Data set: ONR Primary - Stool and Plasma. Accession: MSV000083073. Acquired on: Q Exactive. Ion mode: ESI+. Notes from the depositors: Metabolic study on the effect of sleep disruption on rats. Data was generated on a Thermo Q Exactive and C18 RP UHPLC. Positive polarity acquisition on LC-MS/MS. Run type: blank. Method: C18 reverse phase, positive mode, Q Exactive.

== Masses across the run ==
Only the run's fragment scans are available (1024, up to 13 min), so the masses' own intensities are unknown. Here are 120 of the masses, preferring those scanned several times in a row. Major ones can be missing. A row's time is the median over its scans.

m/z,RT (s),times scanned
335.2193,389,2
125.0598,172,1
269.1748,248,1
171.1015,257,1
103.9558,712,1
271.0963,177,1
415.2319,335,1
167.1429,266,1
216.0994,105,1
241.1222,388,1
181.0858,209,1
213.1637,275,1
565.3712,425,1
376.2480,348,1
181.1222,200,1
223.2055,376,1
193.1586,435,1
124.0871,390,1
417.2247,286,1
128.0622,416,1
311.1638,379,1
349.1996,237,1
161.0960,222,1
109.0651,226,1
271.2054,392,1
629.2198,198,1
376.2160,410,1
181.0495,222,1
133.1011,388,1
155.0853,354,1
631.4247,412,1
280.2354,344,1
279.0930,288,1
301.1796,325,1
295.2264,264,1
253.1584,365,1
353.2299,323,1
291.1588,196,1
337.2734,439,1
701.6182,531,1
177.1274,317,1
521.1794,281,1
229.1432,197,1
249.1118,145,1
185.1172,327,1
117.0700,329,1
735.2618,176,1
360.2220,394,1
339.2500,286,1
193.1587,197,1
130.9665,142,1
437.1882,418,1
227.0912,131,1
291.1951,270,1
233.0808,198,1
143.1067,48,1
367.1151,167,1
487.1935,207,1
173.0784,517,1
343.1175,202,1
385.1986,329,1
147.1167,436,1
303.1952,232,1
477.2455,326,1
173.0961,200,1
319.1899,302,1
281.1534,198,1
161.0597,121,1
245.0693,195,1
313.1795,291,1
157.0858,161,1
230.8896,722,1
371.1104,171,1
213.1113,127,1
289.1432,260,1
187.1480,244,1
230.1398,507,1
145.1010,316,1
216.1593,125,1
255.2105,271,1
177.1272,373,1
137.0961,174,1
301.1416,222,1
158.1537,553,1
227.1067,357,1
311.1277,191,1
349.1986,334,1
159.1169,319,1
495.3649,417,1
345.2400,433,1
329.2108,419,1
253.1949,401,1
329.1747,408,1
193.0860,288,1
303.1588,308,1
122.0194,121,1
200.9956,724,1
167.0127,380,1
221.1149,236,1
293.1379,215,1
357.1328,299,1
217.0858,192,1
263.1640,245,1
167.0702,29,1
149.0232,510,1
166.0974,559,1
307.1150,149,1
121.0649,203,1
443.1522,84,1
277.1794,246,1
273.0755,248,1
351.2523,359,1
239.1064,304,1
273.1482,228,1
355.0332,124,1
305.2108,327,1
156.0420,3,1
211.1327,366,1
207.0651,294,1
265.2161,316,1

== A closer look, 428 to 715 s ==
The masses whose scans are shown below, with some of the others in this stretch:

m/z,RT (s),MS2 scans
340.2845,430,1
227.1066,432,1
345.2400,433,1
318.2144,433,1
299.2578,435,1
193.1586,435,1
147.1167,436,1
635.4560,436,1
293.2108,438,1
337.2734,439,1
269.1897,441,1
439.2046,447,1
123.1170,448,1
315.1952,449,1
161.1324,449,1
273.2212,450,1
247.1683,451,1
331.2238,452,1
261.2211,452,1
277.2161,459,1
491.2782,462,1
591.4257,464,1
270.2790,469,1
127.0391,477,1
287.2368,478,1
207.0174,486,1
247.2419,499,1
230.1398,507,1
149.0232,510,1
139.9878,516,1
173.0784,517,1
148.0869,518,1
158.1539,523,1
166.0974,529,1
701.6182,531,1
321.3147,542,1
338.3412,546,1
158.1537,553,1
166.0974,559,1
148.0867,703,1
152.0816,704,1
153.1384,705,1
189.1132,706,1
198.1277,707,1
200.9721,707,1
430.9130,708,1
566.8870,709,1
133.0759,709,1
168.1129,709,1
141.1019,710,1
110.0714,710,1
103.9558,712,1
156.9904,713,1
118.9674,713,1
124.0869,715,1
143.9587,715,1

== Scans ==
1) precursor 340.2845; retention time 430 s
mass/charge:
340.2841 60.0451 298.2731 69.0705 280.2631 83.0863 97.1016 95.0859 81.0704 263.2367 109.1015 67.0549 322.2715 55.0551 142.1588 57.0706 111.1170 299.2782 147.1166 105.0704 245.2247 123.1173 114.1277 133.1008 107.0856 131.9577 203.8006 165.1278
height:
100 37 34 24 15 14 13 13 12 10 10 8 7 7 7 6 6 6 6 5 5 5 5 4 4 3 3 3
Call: Likely formula C20H37NO3 ([M+H]+, ion C20H38NO3+). Likely class: Fatty Acyls.
Peaks: m/z 55.0551 C4H7+; m/z 57.0706 C4H9+; m/z 60.0451 C2H6NO+; m/z 67.0549 C5H7+; m/z 69.0705 C5H9+; m/z 81.0704 C6H9+; m/z 83.0863 C6H11+; m/z 95.0859 C7H11+; m/z 97.1016 C7H13+; m/z 105.0704 C8H9+; m/z 107.0856 C8H11+; m/z 109.1015 C8H13+; m/z 111.1170 C8H15+; m/z 114.1277 C7H16N+; m/z 123.1173 C9H15+; m/z 133.1008 C10H13+; m/z 142.1588 C9H20N+; m/z 147.1166 C11H15+; m/z 165.1278 C11H17O+; m/z 263.2367 C18H31O+; m/z 280.2631 C18H34NO+; m/z 340.2841 C20H38NO3+ precursor

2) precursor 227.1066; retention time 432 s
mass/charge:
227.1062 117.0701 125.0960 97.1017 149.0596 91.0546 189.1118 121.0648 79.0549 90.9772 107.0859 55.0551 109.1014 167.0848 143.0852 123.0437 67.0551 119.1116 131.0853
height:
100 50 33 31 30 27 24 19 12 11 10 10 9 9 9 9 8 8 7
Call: Likely formula C15H14O2 ([M+H]+, ion C15H15O2+).
Peaks: m/z 55.0551 C4H7+; m/z 67.0551 C5H7+; m/z 79.0549 C6H7+; m/z 91.0546 C7H7+; m/z 107.0859 C8H11+; m/z 117.0701 C9H9+; m/z 121.0648 C8H9O+; m/z 123.0437 C7H7O2+; m/z 131.0853 C10H11+; m/z 143.0852 C11H11+; m/z 149.0596 C9H9O2+; m/z 227.1062 C15H15O2+ precursor
Ranked candidates for C15H14O2 [M+H]+: Pinosylvin methyl ether, COc1cc(O)cc(C=Cc2ccccc2)c1 36%; 2-methyl-2-phenyl-3H-1-benzofuran-5-ol, CC1(c2ccccc2)Cc2cc(O)ccc2O1 4%; 4-[(1S)-1-phenylprop-2-enyl]benzene-1,3-diol, C=CC(c1ccccc1)c1ccc(O)cc1O 4%; not listed 56%

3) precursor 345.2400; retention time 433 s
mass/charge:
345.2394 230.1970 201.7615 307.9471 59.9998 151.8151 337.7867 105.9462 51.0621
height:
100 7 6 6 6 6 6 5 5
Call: The ion is C20H34NaO3+. This ion alone may not settle the call.

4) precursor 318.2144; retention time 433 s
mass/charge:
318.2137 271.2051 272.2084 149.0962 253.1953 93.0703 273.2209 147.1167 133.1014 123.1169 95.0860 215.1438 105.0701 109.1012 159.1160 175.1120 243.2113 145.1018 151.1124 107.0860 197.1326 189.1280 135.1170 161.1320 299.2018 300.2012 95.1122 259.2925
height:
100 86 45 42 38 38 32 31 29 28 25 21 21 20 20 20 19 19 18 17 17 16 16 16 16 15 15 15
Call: Tentative composition C20H29O3+. What was isolated is the M+1 isotope of that ion.

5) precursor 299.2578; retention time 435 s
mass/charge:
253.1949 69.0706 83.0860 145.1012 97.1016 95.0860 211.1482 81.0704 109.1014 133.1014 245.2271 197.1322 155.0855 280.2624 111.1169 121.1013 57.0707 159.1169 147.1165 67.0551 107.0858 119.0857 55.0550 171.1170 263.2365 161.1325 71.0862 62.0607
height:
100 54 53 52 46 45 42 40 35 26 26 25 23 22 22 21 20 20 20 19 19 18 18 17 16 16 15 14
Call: The ion is C18H35O3+.
Peaks: m/z 55.0550 C4H7+; m/z 57.0707 C4H9+; m/z 67.0551 C5H7+; m/z 69.0706 C5H9+; m/z 71.0862 C5H11+; m/z 81.0704 C6H9+; m/z 83.0860 C6H11+; m/z 95.0860 C7H11+; m/z 97.1016 C7H13+; m/z 107.0858 C8H11+; m/z 109.1014 C8H13+; m/z 111.1169 C8H15+; m/z 119.0857 C9H11+; m/z 121.1013 C9H13+; m/z 133.1014 C10H13+; m/z 145.1012 C11H13+; m/z 147.1165 C11H15+; m/z 159.1169 C12H15+; m/z 161.1325 C12H17+; m/z 245.2271 C18H29+; m/z 263.2365 C18H31O+

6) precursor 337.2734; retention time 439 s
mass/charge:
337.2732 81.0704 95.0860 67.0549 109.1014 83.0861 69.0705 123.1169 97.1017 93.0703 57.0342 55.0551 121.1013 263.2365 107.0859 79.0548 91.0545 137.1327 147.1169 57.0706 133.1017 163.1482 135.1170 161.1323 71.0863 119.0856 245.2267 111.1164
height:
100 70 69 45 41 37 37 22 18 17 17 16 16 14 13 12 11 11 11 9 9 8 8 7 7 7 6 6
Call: Tentatively the lipid MG 18:2 (C21H38O4, [M+H-H2O]+).
Peaks: m/z 55.0551 C4H7+; m/z 57.0342 C3H5O+; m/z 57.0706 C4H9+; m/z 67.0549 C5H7+; m/z 69.0705 C5H9+; m/z 71.0863 C5H11+; m/z 79.0548 C6H7+; m/z 81.0704 C6H9+; m/z 83.0861 C6H11+; m/z 91.0545 C7H7+; m/z 93.0703 C7H9+; m/z 95.0860 C7H11+; m/z 97.1017 C7H13+; m/z 107.0859 C8H11+; m/z 109.1014 C8H13+; m/z 111.1164 C8H15+; m/z 119.0856 C9H11+; m/z 121.1013 C9H13+; m/z 123.1169 C9H15+; m/z 133.1017 C10H13+; m/z 135.1170 C10H15+; m/z 137.1327 C10H17+; m/z 147.1169 C11H15+; m/z 161.1323 C12H17+; m/z 163.1482 C12H19+; m/z 245.2267 C18H29+; m/z 263.2365 C18H31O+; m/z 337.2732 C21H37O3+ precursor

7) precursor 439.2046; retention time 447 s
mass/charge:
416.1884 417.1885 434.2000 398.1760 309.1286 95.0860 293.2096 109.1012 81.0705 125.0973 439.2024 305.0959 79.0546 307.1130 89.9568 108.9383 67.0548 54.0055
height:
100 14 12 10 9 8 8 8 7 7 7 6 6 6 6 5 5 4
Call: Fragments with one fitting formula: 109.1012 C8H13+, 95.0860 C7H11+, 81.0705 C6H9+, 79.0546 C6H7+.

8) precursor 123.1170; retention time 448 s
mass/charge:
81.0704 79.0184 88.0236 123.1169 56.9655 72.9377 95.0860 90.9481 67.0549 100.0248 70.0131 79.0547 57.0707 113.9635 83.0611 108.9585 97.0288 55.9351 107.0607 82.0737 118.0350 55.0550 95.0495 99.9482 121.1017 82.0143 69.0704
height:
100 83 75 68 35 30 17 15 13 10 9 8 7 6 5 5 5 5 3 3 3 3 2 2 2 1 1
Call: The ion is C9H15+.

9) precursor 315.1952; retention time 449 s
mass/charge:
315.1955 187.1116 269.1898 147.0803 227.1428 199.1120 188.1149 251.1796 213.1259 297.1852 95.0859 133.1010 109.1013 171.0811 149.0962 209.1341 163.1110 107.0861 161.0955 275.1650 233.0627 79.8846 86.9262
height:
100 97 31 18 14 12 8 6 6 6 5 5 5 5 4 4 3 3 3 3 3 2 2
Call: Tentatively CC(C)c1ccc2c(c1)C(=O)CC1C(C)(C(=O)O)CCCC21C or a related isomer (C20H26O3, [M+H]+).
Peaks: m/z 95.0859 C7H11+; m/z 109.1013 C8H13+; m/z 133.1010 C10H13+; m/z 147.0803 C10H11O+; m/z 149.0962 C10H13O+; m/z 171.0811 C12H11O+; m/z 187.1116 C13H15O+; m/z 199.1120 C14H15O+; m/z 227.1428 C16H19O+; m/z 251.1796 C19H23+; m/z 269.1898 C19H25O+; m/z 297.1852 C20H25O2+; m/z 315.1955 C20H27O3+ precursor
Ranked candidates for C20H26O3 [M+H]+: CC(C)c1ccc2c(c1)C(=O)CC1C(C)(C(=O)O)CCCC21C 37%; CC(C)c1ccc2c(c1)C(=O)CC1C(C)(OC=O)CCCC21C 8%; 12-Oxograndiflorenic acid, C=C1CC23CCC4C(C)(C(=O)O)CCCC4(C)C2=CC(=O)C1C3 6%; CC(C)c1ccc2c(c1)CC(=O)C1C(C)(C(=O)O)CCCC21C 5%; CC(C)c1ccc2c(c1)C(=O)CC1(C)C(C(=O)O)CCCC21C 4%; not listed 40%

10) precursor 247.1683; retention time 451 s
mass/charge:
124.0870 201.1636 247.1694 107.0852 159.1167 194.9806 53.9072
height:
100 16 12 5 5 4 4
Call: Tentative composition C16H23O2+.

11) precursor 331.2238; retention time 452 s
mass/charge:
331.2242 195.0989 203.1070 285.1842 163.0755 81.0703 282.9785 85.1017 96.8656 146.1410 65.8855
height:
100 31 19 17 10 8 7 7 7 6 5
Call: Tentative composition C19H32NaO3+. This ion alone may not settle the call.

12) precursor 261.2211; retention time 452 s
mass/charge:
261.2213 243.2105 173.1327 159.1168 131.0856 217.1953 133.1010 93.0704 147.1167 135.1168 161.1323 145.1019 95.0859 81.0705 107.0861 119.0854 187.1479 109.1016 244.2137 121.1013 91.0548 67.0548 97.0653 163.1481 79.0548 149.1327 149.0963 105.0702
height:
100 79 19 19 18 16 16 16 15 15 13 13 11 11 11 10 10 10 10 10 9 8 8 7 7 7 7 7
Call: Tentatively the lipid FA 18:3 (C18H30O2, [M+H-H2O]+).
Peaks: m/z 67.0548 C5H7+; m/z 79.0548 C6H7+; m/z 81.0705 C6H9+; m/z 91.0548 C7H7+; m/z 93.0704 C7H9+; m/z 95.0859 C7H11+; m/z 97.0653 C6H9O+; m/z 105.0702 C8H9+; m/z 107.0861 C8H11+; m/z 109.1016 C8H13+; m/z 119.0854 C9H11+; m/z 121.1013 C9H13+; m/z 131.0856 C10H11+; m/z 133.1010 C10H13+; m/z 135.1168 C10H15+; m/z 145.1019 C11H13+; m/z 147.1167 C11H15+; m/z 149.0963 C10H13O+; m/z 149.1327 C11H17+; m/z 159.1168 C12H15+; m/z 161.1323 C12H17+; m/z 163.1481 C12H19+; m/z 173.1327 C13H17+; m/z 187.1479 C14H19+; m/z 217.1953 C16H25+; m/z 243.2105 C18H27+; m/z 261.2213 C18H29O+ precursor

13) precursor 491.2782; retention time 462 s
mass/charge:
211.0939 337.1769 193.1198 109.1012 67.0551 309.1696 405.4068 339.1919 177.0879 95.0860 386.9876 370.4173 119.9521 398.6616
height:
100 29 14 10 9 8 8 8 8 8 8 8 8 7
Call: Fragments with one fitting formula: 109.1012 C8H13+, 95.0860 C7H11+.

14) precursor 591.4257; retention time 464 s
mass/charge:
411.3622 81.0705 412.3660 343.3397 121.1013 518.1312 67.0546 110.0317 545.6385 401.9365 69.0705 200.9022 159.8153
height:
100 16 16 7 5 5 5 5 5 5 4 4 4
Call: Likely formula C35H58O7 ([M+H]+, ion C35H59O7+).
Peaks: m/z 67.0546 C5H7+; m/z 69.0705 C5H9+; m/z 81.0705 C6H9+; m/z 121.1013 C9H13+; m/z 411.3622 C29H47O+
Ranked candidates for C35H58O7 [M+H]+: CCC(CCC(C)C1CCC2C3C(=O)C=C4CC(OC5OC(CO)C(O)C(O)C5O)CCC4(C)C3CCC12C)C(C)C 13%; not listed 87%

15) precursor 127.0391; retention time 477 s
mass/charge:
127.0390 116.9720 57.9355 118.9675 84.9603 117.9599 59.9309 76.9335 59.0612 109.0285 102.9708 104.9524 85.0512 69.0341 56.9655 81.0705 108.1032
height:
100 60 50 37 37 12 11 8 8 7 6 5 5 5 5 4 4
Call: Likely inorganic or metal-containing ion.

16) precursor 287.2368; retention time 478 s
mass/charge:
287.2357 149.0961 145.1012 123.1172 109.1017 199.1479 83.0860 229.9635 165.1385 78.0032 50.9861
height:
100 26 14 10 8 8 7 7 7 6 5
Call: Formula candidates: C20H31O+ 0.82. Under C20H31O+: assigned ions: 199.1479 C15H19+, 149.0961 C10H13O+, 145.1012 C11H13+, 123.1172 C9H15+, 109.1017 C8H13+, 83.0860 C6H11+.

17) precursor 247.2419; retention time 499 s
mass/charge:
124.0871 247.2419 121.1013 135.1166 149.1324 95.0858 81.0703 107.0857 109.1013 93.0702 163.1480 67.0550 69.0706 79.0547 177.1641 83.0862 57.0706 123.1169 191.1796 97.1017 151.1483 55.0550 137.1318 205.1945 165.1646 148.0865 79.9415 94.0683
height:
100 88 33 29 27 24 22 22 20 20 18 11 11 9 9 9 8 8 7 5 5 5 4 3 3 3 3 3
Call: The ion is C18H31+.
Peaks: m/z 55.0550 C4H7+; m/z 57.0706 C4H9+; m/z 67.0550 C5H7+; m/z 69.0706 C5H9+; m/z 79.0547 C6H7+; m/z 81.0703 C6H9+; m/z 83.0862 C6H11+; m/z 93.0702 C7H9+; m/z 95.0858 C7H11+; m/z 97.1017 C7H13+; m/z 107.0857 C8H11+; m/z 109.1013 C8H13+; m/z 121.1013 C9H13+; m/z 123.1169 C9H15+; m/z 135.1166 C10H15+; m/z 137.1318 C10H17+; m/z 149.1324 C11H17+; m/z 151.1483 C11H19+; m/z 163.1480 C12H19+; m/z 177.1641 C13H21+; m/z 191.1796 C14H23+; m/z 247.2419 C18H31+ precursor
Ranked candidates: octadeca-7,9,12-trien-6-ol, CCCCCC=CCC=CC=CC(O)CCCCC as [M+H-H2O]+ 16%; octadeca-9,12,15-trien-8-ol, CCC=CCC=CCC=CC(O)CCCCCCC as [M+H-H2O]+ 8%; octadeca-3,6,9,12-tetraene, CCC=CCC=CCC=CCC=CCCCCC as [M+H]+ 6%; not listed 70%

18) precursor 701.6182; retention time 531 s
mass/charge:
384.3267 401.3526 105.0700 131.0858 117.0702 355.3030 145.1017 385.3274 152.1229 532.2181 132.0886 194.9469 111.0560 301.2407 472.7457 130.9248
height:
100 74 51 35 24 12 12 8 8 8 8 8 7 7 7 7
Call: Tentatively CCCCCCC(O)CCCCCCCCCCC(=O)NCc1cccc(CNC(=O)CCCCCCCCCCC(O)CCCCCC)c1 or a related isomer (C44H80N2O4, [M+H]+).
Peaks: m/z 105.0700 C8H9+; m/z 111.0560 C5H7N2O+; m/z 117.0702 C9H9+; m/z 131.0858 C10H11+; m/z 145.1017 C11H13+; m/z 384.3267 C26H42NO+; m/z 401.3526 C26H45N2O+

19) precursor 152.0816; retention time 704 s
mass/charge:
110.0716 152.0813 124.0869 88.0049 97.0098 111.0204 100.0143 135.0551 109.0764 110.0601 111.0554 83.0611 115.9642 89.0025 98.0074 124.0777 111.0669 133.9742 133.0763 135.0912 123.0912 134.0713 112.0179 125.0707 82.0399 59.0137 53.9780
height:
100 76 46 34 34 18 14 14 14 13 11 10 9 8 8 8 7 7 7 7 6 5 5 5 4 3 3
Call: The ion is C7H10N3O+. A better scan would help confirm this.
Peaks: m/z 82.0399 C3H4N3+; m/z 83.0611 C4H7N2+; m/z 109.0764 C6H9N2+; m/z 110.0601 C6H8NO+; m/z 110.0716 C5H8N3+; m/z 111.0554 C5H7N2O+; m/z 124.0869 C6H10N3+; m/z 125.0707 C6H9N2O+; m/z 134.0713 C7H8N3+; m/z 135.0551 C7H7N2O+; m/z 152.0813 C7H10N3O+ precursor

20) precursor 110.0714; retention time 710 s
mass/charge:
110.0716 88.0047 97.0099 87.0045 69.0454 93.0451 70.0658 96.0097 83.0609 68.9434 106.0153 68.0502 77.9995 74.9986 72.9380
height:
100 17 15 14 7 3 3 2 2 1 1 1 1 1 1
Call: The ion is C5H8N3+. A better scan would help confirm this.

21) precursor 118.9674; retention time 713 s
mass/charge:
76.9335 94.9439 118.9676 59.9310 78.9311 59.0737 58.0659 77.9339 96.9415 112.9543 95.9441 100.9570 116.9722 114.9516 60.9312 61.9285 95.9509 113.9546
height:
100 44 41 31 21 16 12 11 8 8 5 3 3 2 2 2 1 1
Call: Likely inorganic or metal-containing ion.

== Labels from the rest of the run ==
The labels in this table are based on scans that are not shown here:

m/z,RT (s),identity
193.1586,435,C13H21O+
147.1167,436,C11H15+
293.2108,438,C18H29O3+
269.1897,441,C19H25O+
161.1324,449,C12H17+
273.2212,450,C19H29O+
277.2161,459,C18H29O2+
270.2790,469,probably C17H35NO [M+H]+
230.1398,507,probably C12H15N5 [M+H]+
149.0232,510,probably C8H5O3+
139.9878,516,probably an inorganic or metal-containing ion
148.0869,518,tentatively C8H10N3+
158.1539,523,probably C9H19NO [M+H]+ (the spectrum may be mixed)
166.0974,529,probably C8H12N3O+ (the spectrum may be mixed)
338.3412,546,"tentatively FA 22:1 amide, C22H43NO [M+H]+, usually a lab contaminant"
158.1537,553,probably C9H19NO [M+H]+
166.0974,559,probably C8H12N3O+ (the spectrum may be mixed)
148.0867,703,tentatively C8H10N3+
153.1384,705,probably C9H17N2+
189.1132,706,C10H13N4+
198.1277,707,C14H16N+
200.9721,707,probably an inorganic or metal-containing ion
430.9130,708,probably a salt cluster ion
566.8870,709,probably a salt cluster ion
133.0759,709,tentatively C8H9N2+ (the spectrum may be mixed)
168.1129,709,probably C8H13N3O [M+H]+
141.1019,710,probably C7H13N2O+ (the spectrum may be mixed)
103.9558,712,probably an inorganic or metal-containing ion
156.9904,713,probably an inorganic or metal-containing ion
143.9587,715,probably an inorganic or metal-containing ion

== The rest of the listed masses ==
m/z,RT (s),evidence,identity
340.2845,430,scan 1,probably C20H37NO3 [M+H]+
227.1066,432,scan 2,probably C15H14O2 [M+H]+
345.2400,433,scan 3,probably C20H34NaO3+
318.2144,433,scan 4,perhaps an isotope peak of C20H29O3+
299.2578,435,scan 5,C18H35O3+
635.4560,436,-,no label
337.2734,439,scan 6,"tentatively MG 18:2, C21H38O4 [M+H-H2O]+"
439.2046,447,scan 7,no label
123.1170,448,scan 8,probably C9H15+
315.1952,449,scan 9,"tentatively CC(C)c1ccc2c(c1)C(=O)CC1C(C)(C(=O)O)CCCC21C or an isomer, C20H26O3 [M+H]+"
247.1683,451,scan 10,tentatively C16H23O2+
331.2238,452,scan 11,tentatively C19H32NaO3+
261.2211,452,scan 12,"tentatively FA 18:3, C18H30O2 [M+H-H2O]+"
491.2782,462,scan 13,no label
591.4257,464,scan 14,probably C35H58O7 [M+H]+
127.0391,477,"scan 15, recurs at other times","probably an inorganic or metal-containing ion (perhaps background, or a peak's tail)"
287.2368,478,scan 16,no label
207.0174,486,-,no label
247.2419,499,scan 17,C18H31+
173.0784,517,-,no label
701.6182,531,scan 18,"tentatively CCCCCCC(O)CCCCCCCCCCC(=O)NCc1cccc(CNC(=O)CCCCCCCCCCC(O)CCCCCC)c1 or an isomer, C44H80N2O4 [M+H]+, usually a lab contaminant"
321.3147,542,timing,"probably [M+H-NH3]+ of the molecule that gives 338.3412 (tentatively FA 22:1 amide), usually a lab contaminant"
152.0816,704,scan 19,probably C7H10N3O+
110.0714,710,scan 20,probably C5H8N3+
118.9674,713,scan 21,probably an inorganic or metal-containing ion
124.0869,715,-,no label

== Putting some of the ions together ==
- At 546 s, 2 masses probably come from one molecule, tentatively FA 22:1 amide (C22H43NO), usually a lab contaminant: 338.3412 [M+H]+ and 321.3147 [M+H-NH3]+.